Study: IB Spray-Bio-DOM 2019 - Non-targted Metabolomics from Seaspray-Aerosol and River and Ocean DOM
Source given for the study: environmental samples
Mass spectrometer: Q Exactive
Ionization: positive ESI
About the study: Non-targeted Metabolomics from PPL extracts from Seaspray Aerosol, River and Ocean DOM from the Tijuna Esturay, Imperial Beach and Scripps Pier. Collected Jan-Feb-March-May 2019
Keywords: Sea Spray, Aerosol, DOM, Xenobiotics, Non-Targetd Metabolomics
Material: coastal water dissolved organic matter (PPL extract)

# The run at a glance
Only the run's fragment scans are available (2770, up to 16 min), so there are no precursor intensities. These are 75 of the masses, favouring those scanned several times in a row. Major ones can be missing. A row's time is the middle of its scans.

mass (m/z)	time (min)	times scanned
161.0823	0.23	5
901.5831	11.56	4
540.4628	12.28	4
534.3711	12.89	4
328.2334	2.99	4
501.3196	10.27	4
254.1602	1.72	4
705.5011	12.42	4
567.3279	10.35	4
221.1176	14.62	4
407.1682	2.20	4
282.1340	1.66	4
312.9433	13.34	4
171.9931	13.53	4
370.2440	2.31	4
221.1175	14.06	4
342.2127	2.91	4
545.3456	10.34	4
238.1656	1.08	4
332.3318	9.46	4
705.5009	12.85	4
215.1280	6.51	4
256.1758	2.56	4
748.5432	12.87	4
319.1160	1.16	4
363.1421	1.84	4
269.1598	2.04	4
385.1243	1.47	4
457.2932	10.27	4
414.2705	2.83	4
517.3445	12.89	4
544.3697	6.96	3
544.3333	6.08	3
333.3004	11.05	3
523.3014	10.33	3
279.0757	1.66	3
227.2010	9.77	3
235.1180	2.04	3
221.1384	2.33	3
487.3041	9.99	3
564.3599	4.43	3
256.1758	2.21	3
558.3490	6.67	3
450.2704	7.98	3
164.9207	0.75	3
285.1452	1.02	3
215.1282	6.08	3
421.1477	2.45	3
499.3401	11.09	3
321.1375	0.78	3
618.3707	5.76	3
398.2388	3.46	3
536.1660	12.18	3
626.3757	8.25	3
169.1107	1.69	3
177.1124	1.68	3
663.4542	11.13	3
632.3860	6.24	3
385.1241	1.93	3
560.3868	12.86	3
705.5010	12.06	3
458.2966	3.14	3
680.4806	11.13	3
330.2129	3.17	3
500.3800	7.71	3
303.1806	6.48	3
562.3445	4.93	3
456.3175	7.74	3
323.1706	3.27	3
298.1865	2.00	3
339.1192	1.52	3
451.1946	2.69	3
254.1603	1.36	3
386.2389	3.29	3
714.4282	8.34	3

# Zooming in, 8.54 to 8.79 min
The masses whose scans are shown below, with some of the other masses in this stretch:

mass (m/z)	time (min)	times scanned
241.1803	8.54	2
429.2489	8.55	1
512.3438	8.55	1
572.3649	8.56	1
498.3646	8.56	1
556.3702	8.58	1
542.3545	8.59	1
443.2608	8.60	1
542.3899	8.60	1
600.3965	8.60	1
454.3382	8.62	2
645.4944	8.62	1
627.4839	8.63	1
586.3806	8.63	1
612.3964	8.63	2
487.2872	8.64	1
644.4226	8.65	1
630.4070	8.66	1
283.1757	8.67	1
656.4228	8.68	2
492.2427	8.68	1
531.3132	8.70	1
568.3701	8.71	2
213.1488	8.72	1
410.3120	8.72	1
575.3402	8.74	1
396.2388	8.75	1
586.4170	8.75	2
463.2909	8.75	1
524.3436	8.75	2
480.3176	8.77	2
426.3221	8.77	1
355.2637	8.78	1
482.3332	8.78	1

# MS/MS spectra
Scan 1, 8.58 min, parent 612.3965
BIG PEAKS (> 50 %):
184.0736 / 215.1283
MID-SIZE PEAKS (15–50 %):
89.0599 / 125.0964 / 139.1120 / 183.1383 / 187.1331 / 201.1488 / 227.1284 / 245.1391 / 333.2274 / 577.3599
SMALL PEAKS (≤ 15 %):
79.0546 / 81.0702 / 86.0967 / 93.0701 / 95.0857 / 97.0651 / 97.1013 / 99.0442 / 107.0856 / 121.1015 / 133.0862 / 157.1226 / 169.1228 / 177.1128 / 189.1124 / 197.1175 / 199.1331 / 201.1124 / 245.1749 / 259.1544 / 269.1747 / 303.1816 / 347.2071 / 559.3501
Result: Losses from the precursor: H2O + NH3 to 577.3599. By mass alone: 169.1228 C10H17O2+, 157.1226 C9H17O2+, 139.1120 C9H15O+, 125.0964 C8H13O+, 121.1015 C9H13+, 107.0856 C8H11+, 99.0442 C5H7O2+, 97.1013 C7H13+, 97.0651 C6H9O+, 95.0857 C7H11+, 93.0701 C7H9+, 89.0599 C4H9O2+, 86.0967 C5H12N+, 81.0702 C6H9+, 79.0546 C6H7+. Commonly read as 89.0599 (polyethylene glycol unit), though other structures fit.

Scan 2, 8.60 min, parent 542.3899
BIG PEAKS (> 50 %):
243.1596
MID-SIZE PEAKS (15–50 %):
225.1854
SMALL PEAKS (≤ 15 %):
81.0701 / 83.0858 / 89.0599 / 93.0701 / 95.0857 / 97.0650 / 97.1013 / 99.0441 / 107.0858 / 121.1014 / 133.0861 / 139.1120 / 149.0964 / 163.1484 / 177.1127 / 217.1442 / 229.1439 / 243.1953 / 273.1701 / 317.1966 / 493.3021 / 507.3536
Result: Ion C26H56NO10+, likely [M+NH4]+ of C26H52O10; structure open. Class: Fatty Acyls.
Peak assignments: 89.0599 C4H9O2+; 121.1014 C9H13+; 139.1120 C9H15O+; 225.1854 C14H25O2+; 229.1439 C12H21O4+; 243.1596 C13H23O4+; 243.1953 C14H27O3+
Candidates for C26H52O10 [M+NH4]+, with the chance of each: O=C(CCCCCCCCCCCO)OCCOCCOCCOCCOCCOCCOCCO (in silico) 12%; not listed 88%

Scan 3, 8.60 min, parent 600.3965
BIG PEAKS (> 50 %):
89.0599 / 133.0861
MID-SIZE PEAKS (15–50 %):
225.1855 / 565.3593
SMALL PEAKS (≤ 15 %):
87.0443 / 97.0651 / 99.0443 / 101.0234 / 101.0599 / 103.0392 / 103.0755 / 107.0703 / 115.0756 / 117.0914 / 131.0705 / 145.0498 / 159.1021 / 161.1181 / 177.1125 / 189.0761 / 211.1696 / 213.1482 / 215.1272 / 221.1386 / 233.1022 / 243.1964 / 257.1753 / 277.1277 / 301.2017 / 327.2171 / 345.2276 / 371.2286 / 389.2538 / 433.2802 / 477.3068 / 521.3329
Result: Ion C28H58NO12+, likely [M+NH4]+ of C28H54O12; structure open.
Peak assignments: 87.0443 C4H7O2+; 89.0599 C4H9O2+; 99.0443 C5H7O2+; 115.0756 C6H11O2+; 117.0914 C6H13O2+; 145.0498 C6H9O4+; 189.0761 C8H13O5+; 211.1696 C13H23O2+; 225.1855 C14H25O2+; 233.1022 C10H17O6+; 257.1753 C14H25O4+; 371.2286 C16H35O9+; 521.3329 C26H49O10+; 565.3593 C28H53O11+ loss of H2O + NH3

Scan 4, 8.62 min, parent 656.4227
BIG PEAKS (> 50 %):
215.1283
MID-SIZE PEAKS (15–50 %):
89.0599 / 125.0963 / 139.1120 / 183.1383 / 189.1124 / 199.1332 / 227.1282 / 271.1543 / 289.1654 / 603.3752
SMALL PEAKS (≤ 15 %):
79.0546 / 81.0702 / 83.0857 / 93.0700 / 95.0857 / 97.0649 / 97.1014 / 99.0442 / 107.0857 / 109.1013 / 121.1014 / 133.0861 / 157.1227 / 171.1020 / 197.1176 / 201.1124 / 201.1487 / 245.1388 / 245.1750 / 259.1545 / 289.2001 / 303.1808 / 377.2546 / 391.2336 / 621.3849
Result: Ion C31H62NO13+, likely [M+NH4]+ of C31H58O13; structure open.
Peak assignments: 81.0702 C6H9+; 83.0857 C6H11+; 89.0599 C4H9O2+; 93.0700 C7H9+; 95.0857 C7H11+; 97.0649 C6H9O+; 97.1014 C7H13+; 99.0442 C5H7O2+; 107.0857 C8H11+; 109.1013 C8H13+; 121.1014 C9H13+; 125.0963 C8H13O+; 139.1120 C9H15O+; 157.1227 C9H17O2+; 171.1020 C9H15O3+; 183.1383 C11H19O2+; 189.1124 C9H17O4+; 197.1176 C11H17O3+; 199.1332 C11H19O3+; 201.1124 C10H17O4+; 201.1487 C11H21O3+; 215.1283 C11H19O4+; 227.1282 C12H19O4+; 245.1388 C12H21O5+; 245.1750 C13H25O4+; 259.1545 C13H23O5+; 271.1543 C14H23O5+; 289.1654 C14H25O6+; 303.1808 C15H27O6+; 377.2546 C19H37O7+; 391.2336 C19H35O8+; 603.3752 C31H55O11+ loss of 2 H2O + NH3; 621.3849 C31H57O12+ loss of H2O + NH3

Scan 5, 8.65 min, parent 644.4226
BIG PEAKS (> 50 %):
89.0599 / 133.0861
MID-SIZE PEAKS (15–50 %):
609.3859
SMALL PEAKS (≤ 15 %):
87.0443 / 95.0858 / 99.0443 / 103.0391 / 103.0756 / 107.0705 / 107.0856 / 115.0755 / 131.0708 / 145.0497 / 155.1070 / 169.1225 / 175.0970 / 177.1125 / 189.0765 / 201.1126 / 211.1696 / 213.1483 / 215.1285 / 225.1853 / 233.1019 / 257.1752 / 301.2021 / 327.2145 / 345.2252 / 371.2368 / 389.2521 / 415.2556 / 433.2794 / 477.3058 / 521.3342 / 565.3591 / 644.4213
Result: Ion formula probably C30H62NO13+.
Peak assignments: 87.0443 C4H7O2+; 89.0599 C4H9O2+; 99.0443 C5H7O2+; 115.0755 C6H11O2+; 131.0708 C6H11O3+; 145.0497 C6H9O4+; 211.1696 C13H23O2+; 213.1483 C12H21O3+; 225.1853 C14H25O2+; 233.1019 C10H17O6+; 257.1752 C14H25O4+; 415.2556 C18H39O10+; 609.3859 C30H57O12+ loss of H2O + NH3; 644.4213 C30H62NO13+ precursor

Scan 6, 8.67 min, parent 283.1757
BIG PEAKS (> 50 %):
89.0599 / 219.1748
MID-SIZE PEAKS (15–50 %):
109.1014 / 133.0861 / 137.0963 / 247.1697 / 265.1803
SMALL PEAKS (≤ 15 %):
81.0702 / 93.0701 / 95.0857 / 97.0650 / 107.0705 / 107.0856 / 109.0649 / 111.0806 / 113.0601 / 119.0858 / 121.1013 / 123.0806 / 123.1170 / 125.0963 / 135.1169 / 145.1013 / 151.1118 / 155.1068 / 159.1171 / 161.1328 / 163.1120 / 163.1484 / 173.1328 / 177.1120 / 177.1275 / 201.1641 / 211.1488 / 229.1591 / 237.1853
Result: Tentatively Hexaethylene glycol, OCCOCCOCCOCCOCCOCCO (C12H26O7, [M+H]+).
Peak assignments: 81.0702 C6H9+; 89.0599 C4H9O2+; 95.0857 C7H11+; 107.0856 C8H11+; 109.1014 C8H13+; 111.0806 C7H11O+; 121.1013 C9H13+; 123.0806 C8H11O+; 137.0963 C9H13O+; 155.1068 C9H15O2+
Candidates for C12H26O7 [M+H]+, with the chance of each: Hexaethylene glycol, OCCOCCOCCOCCOCCOCCO 62%; not listed 38%

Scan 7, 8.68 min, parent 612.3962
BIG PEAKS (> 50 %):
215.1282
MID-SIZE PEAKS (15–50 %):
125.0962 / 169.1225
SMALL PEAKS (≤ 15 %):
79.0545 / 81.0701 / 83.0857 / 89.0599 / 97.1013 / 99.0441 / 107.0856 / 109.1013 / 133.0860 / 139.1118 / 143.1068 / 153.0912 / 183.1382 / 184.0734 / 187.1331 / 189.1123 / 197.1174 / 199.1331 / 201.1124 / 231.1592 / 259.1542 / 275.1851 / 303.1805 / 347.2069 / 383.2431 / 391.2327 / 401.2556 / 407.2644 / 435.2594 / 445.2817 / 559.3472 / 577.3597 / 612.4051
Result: Ion C29H58NO12+, likely [M+NH4]+ of C29H54O12; structure open.
Peak assignments: 89.0599 C4H9O2+; 97.1013 C7H13+; 125.0962 C8H13O+; 143.1068 C8H15O2+; 169.1225 C10H17O2+; 197.1174 C11H17O3+; 199.1331 C11H19O3+; 201.1124 C10H17O4+; 215.1282 C11H19O4+; 259.1542 C13H23O5+; 303.1805 C15H27O6+; 435.2594 C21H39O9+

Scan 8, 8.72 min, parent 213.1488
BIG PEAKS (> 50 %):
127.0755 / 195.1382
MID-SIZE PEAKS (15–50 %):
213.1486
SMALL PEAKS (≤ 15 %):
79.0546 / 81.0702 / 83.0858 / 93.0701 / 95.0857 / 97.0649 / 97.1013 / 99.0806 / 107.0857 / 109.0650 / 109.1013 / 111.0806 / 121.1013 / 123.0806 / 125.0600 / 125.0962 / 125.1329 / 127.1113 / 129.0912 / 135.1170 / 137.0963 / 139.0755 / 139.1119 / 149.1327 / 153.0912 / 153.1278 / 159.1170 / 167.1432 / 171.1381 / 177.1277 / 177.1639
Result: The ion is C12H21O3+.
Peak assignments: 81.0702 C6H9+; 83.0858 C6H11+; 109.0650 C7H9O+; 109.1013 C8H13+; 111.0806 C7H11O+; 127.0755 C7H11O2+ loss of C5H10O; 139.0755 C8H11O2+ loss of C4H10O; 171.1381 C10H19O2+ loss of C2H2O; 195.1382 C12H19O2+ loss of H2O; 213.1486 C12H21O3+ precursor

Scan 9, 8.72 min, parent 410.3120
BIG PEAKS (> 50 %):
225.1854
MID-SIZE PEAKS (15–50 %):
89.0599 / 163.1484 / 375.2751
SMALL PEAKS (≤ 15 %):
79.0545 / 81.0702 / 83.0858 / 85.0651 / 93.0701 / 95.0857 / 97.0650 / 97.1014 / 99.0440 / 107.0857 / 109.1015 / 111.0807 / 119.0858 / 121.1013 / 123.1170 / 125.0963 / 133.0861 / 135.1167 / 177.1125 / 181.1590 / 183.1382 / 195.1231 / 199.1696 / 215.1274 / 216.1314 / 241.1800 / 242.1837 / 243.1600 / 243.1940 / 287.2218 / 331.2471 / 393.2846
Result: Ion C20H44NO7+, likely [M+NH4]+ of C20H40O7; structure open.
Peak assignments: 81.0702 C6H9+; 83.0858 C6H11+; 89.0599 C4H9O2+; 93.0701 C7H9+; 95.0857 C7H11+; 97.1014 C7H13+; 107.0857 C8H11+; 121.1013 C9H13+; 163.1484 C12H19+; 181.1590 C12H21O+; 183.1382 C11H19O2+; 195.1231 C8H19O5+; 225.1854 C14H25O2+; 375.2751 C20H39O6+ loss of H2O + NH3; 393.2846 C20H41O7+ loss of NH3

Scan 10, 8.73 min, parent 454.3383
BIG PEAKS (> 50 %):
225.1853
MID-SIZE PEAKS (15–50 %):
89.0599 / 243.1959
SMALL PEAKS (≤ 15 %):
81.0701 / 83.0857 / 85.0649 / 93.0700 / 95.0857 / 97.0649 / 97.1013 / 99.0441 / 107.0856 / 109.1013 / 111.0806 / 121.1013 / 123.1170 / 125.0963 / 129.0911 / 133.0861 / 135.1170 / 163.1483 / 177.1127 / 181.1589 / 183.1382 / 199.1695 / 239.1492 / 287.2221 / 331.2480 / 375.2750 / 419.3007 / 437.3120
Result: Ion formula probably C22H48NO8+. This spectrum alone may not be enough to confirm it.
Peak assignments: 81.0701 C6H9+; 89.0599 C4H9O2+; 95.0857 C7H11+; 121.1013 C9H13+; 163.1483 C12H19+; 181.1589 C12H21O+; 225.1853 C14H25O2+; 243.1959 C14H27O3+; 419.3007 C22H43O7+ loss of H2O + NH3

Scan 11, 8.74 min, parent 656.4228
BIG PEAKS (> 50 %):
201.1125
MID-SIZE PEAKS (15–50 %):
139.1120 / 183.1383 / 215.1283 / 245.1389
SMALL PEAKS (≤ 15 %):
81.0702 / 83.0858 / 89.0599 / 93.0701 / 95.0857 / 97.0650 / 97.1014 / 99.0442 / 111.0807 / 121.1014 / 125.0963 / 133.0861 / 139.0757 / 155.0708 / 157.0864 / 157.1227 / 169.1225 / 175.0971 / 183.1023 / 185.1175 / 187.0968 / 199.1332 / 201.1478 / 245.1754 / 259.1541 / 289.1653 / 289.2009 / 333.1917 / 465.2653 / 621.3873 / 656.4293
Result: Tentatively CCCCCCCCC(=O)OCCOCCOCCOCCOCCOCCOCCOCCOC(=O)CCCCC(=O)O or a related isomer (C31H58O13, [M+NH4]+).
Peak assignments: 81.0702 C6H9+; 83.0858 C6H11+; 89.0599 C4H9O2+; 93.0701 C7H9+; 95.0857 C7H11+; 97.1014 C7H13+; 99.0442 C5H7O2+; 121.1014 C9H13+; 139.1120 C9H15O+; 157.1227 C9H17O2+; 183.1023 C10H15O3+; 183.1383 C11H19O2+; 185.1175 C10H17O3+; 187.0968 C9H15O4+; 201.1125 C10H17O4+; 215.1283 C11H19O4+; 245.1389 C12H21O5+; 289.1653 C14H25O6+; 333.1917 C16H29O7+; 656.4293 C31H62NO13+ precursor

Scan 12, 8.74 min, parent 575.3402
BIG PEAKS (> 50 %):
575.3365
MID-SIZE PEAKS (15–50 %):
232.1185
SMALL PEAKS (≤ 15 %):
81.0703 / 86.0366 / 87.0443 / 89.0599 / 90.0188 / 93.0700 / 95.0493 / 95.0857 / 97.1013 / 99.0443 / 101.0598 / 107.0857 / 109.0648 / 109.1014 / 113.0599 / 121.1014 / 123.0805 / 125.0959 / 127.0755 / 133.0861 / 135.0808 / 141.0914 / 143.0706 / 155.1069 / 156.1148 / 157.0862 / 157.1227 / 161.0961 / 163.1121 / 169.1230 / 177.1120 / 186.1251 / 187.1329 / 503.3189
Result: By mass alone: 157.1227 C9H17O2+, 155.1069 C9H15O2+, 143.0706 C7H11O3+, 123.0805 C8H11O+, 113.0599 C6H9O2+, 99.0443 C5H7O2+, 95.0857 C7H11+, 89.0599 C4H9O2+, 87.0443 C4H7O2+. Commonly read as 89.0599 (polyethylene glycol unit), though other structures fit.

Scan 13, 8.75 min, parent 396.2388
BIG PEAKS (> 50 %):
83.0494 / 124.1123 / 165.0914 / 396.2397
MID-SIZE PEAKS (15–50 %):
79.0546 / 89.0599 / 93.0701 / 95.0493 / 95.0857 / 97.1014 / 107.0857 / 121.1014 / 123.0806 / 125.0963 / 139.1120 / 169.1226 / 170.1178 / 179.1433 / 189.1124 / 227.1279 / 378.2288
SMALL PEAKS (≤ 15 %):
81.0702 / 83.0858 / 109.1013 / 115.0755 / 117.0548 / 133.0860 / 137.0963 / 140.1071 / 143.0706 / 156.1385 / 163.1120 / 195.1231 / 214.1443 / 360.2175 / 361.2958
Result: The ion is C21H34NO6+.
Peak assignments: 79.0546 C6H7+; 81.0702 C6H9+; 83.0494 C5H7O+; 83.0858 C6H11+; 93.0701 C7H9+; 95.0493 C6H7O+; 95.0857 C7H11+; 97.1014 C7H13+; 107.0857 C8H11+; 109.1013 C8H13+; 115.0755 C6H11O2+; 117.0548 C5H9O3+; 121.1014 C9H13+; 123.0806 C8H11O+; 124.1123 C8H14N+; 125.0963 C8H13O+; 137.0963 C9H13O+; 139.1120 C9H15O+; 140.1071 C8H14NO+; 143.0706 C7H11O3+; 156.1385 C9H18NO+; 163.1120 C11H15O+; 165.0914 C10H13O2+; 169.1226 C10H17O2+; 170.1178 C9H16NO2+; 179.1433 C12H19O+; 189.1124 C9H17O4+; 195.1231 C8H19O5+; 214.1443 C11H20NO3+; 227.1279 C12H19O4+; 360.2175 C21H30NO4+ loss of 2 H2O; 378.2288 C21H32NO5+ loss of H2O; 396.2397 C21H34NO6+ precursor

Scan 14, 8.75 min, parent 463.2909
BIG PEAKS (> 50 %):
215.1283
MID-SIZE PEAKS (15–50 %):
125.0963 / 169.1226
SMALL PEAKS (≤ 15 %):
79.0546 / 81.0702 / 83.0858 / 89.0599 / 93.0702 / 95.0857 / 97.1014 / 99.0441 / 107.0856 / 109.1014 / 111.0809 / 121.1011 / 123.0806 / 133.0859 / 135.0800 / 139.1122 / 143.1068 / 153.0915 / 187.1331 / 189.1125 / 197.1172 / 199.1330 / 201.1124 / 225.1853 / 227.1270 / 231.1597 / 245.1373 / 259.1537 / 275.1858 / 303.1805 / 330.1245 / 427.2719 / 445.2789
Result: Ion formula probably C23H43O9+. Another ion of the same compound would help confirm this.
Peak assignments: 83.0858 C6H11+; 97.1014 C7H13+; 99.0441 C5H7O2+; 107.0856 C8H11+; 125.0963 C8H13O+; 169.1226 C10H17O2+; 189.1125 C9H17O4+; 197.1172 C11H17O3+; 199.1330 C11H19O3+; 201.1124 C10H17O4+; 215.1283 C11H19O4+; 275.1858 C14H27O5+; 303.1805 C15H27O6+

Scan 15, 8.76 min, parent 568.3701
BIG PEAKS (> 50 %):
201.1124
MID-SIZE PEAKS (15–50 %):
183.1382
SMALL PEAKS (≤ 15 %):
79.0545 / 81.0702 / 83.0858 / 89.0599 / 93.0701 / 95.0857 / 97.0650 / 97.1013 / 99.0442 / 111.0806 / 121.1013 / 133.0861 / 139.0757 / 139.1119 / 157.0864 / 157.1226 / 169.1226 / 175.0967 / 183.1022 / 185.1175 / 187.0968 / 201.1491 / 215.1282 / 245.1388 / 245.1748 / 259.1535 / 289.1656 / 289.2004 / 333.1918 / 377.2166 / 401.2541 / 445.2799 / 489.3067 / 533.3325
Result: Ion C27H54NO11+, likely [M+NH4]+ of C27H50O11; structure open.
Peak assignments: 83.0858 C6H11+; 89.0599 C4H9O2+; 121.1013 C9H13+; 139.1119 C9H15O+; 183.1022 C10H15O3+; 183.1382 C11H19O2+; 185.1175 C10H17O3+; 201.1124 C10H17O4+; 201.1491 C11H21O3+; 215.1282 C11H19O4+; 245.1388 C12H21O5+; 289.1656 C14H25O6+; 377.2166 C18H33O8+; 533.3325 C27H49O10+ loss of H2O + NH3

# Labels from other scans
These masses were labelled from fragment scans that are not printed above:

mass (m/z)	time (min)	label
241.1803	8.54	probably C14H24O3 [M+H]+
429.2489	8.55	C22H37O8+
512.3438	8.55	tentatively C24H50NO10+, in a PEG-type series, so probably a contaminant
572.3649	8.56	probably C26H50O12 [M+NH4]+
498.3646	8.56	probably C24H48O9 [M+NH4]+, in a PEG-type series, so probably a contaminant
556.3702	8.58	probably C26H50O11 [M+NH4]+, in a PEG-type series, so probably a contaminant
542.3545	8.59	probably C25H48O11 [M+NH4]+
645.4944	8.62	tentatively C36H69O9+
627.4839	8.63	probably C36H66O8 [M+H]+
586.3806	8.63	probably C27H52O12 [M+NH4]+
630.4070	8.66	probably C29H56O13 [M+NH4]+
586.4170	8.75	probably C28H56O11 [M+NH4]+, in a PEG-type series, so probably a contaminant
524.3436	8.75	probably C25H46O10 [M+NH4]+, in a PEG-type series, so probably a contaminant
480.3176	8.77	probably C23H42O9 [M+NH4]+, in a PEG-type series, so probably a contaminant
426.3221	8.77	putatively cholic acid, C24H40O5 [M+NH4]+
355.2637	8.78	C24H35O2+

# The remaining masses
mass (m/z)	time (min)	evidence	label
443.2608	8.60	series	likely an ethoxylated polymer, in a series 44.026 Da apart in neutral mass
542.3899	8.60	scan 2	probably C26H52O10 [M+NH4]+, in a PEG-type series, so probably a contaminant
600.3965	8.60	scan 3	probably C28H54O12 [M+NH4]+, in a PEG-type series, so probably a contaminant
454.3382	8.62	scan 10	tentatively C22H48NO8+, in a PEG-type series, so probably a contaminant
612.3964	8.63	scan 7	probably C29H54O12 [M+NH4]+, in a PEG-type series, so probably a contaminant
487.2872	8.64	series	likely an ethoxylated polymer, in a series 44.026 Da apart in neutral mass
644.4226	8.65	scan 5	tentatively C30H62NO13+, in a PEG-type series, so probably a contaminant
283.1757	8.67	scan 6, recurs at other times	tentatively Hexaethylene glycol, C12H26O7 [M+H]+, usually a lab contaminant (perhaps background, or a peak's tail)
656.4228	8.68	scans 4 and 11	tentatively CCCCCCCCC(=O)OCCOCCOCCOCCOCCOCCOCCOCCOC(=O)CCCCC(=O)O or an isomer, C31H58O13 [M+NH4]+, usually a lab contaminant
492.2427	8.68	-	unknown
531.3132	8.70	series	likely an ethoxylated polymer, in a series 44.026 Da apart in neutral mass
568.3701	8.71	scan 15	probably C27H50O11 [M+NH4]+, in a PEG-type series, so probably a contaminant
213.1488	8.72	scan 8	C12H21O3+
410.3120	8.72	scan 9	probably C20H40O7 [M+NH4]+, in a PEG-type series, so probably a contaminant
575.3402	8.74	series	likely an ethoxylated polymer, in a series 44.026 Da apart in neutral mass
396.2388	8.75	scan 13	C21H34NO6+
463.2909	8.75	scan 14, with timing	probably [M+H]+ of the molecule that gives 480.3176 (C23H42O9), in a PEG-type series, so probably a contaminant
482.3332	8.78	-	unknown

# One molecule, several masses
- At 8.77 min, 2 masses probably come from one molecule, C23H42O9, in a PEG-type series, so probably a contaminant: 480.3176 [M+NH4]+ and 463.2909 [M+H]+.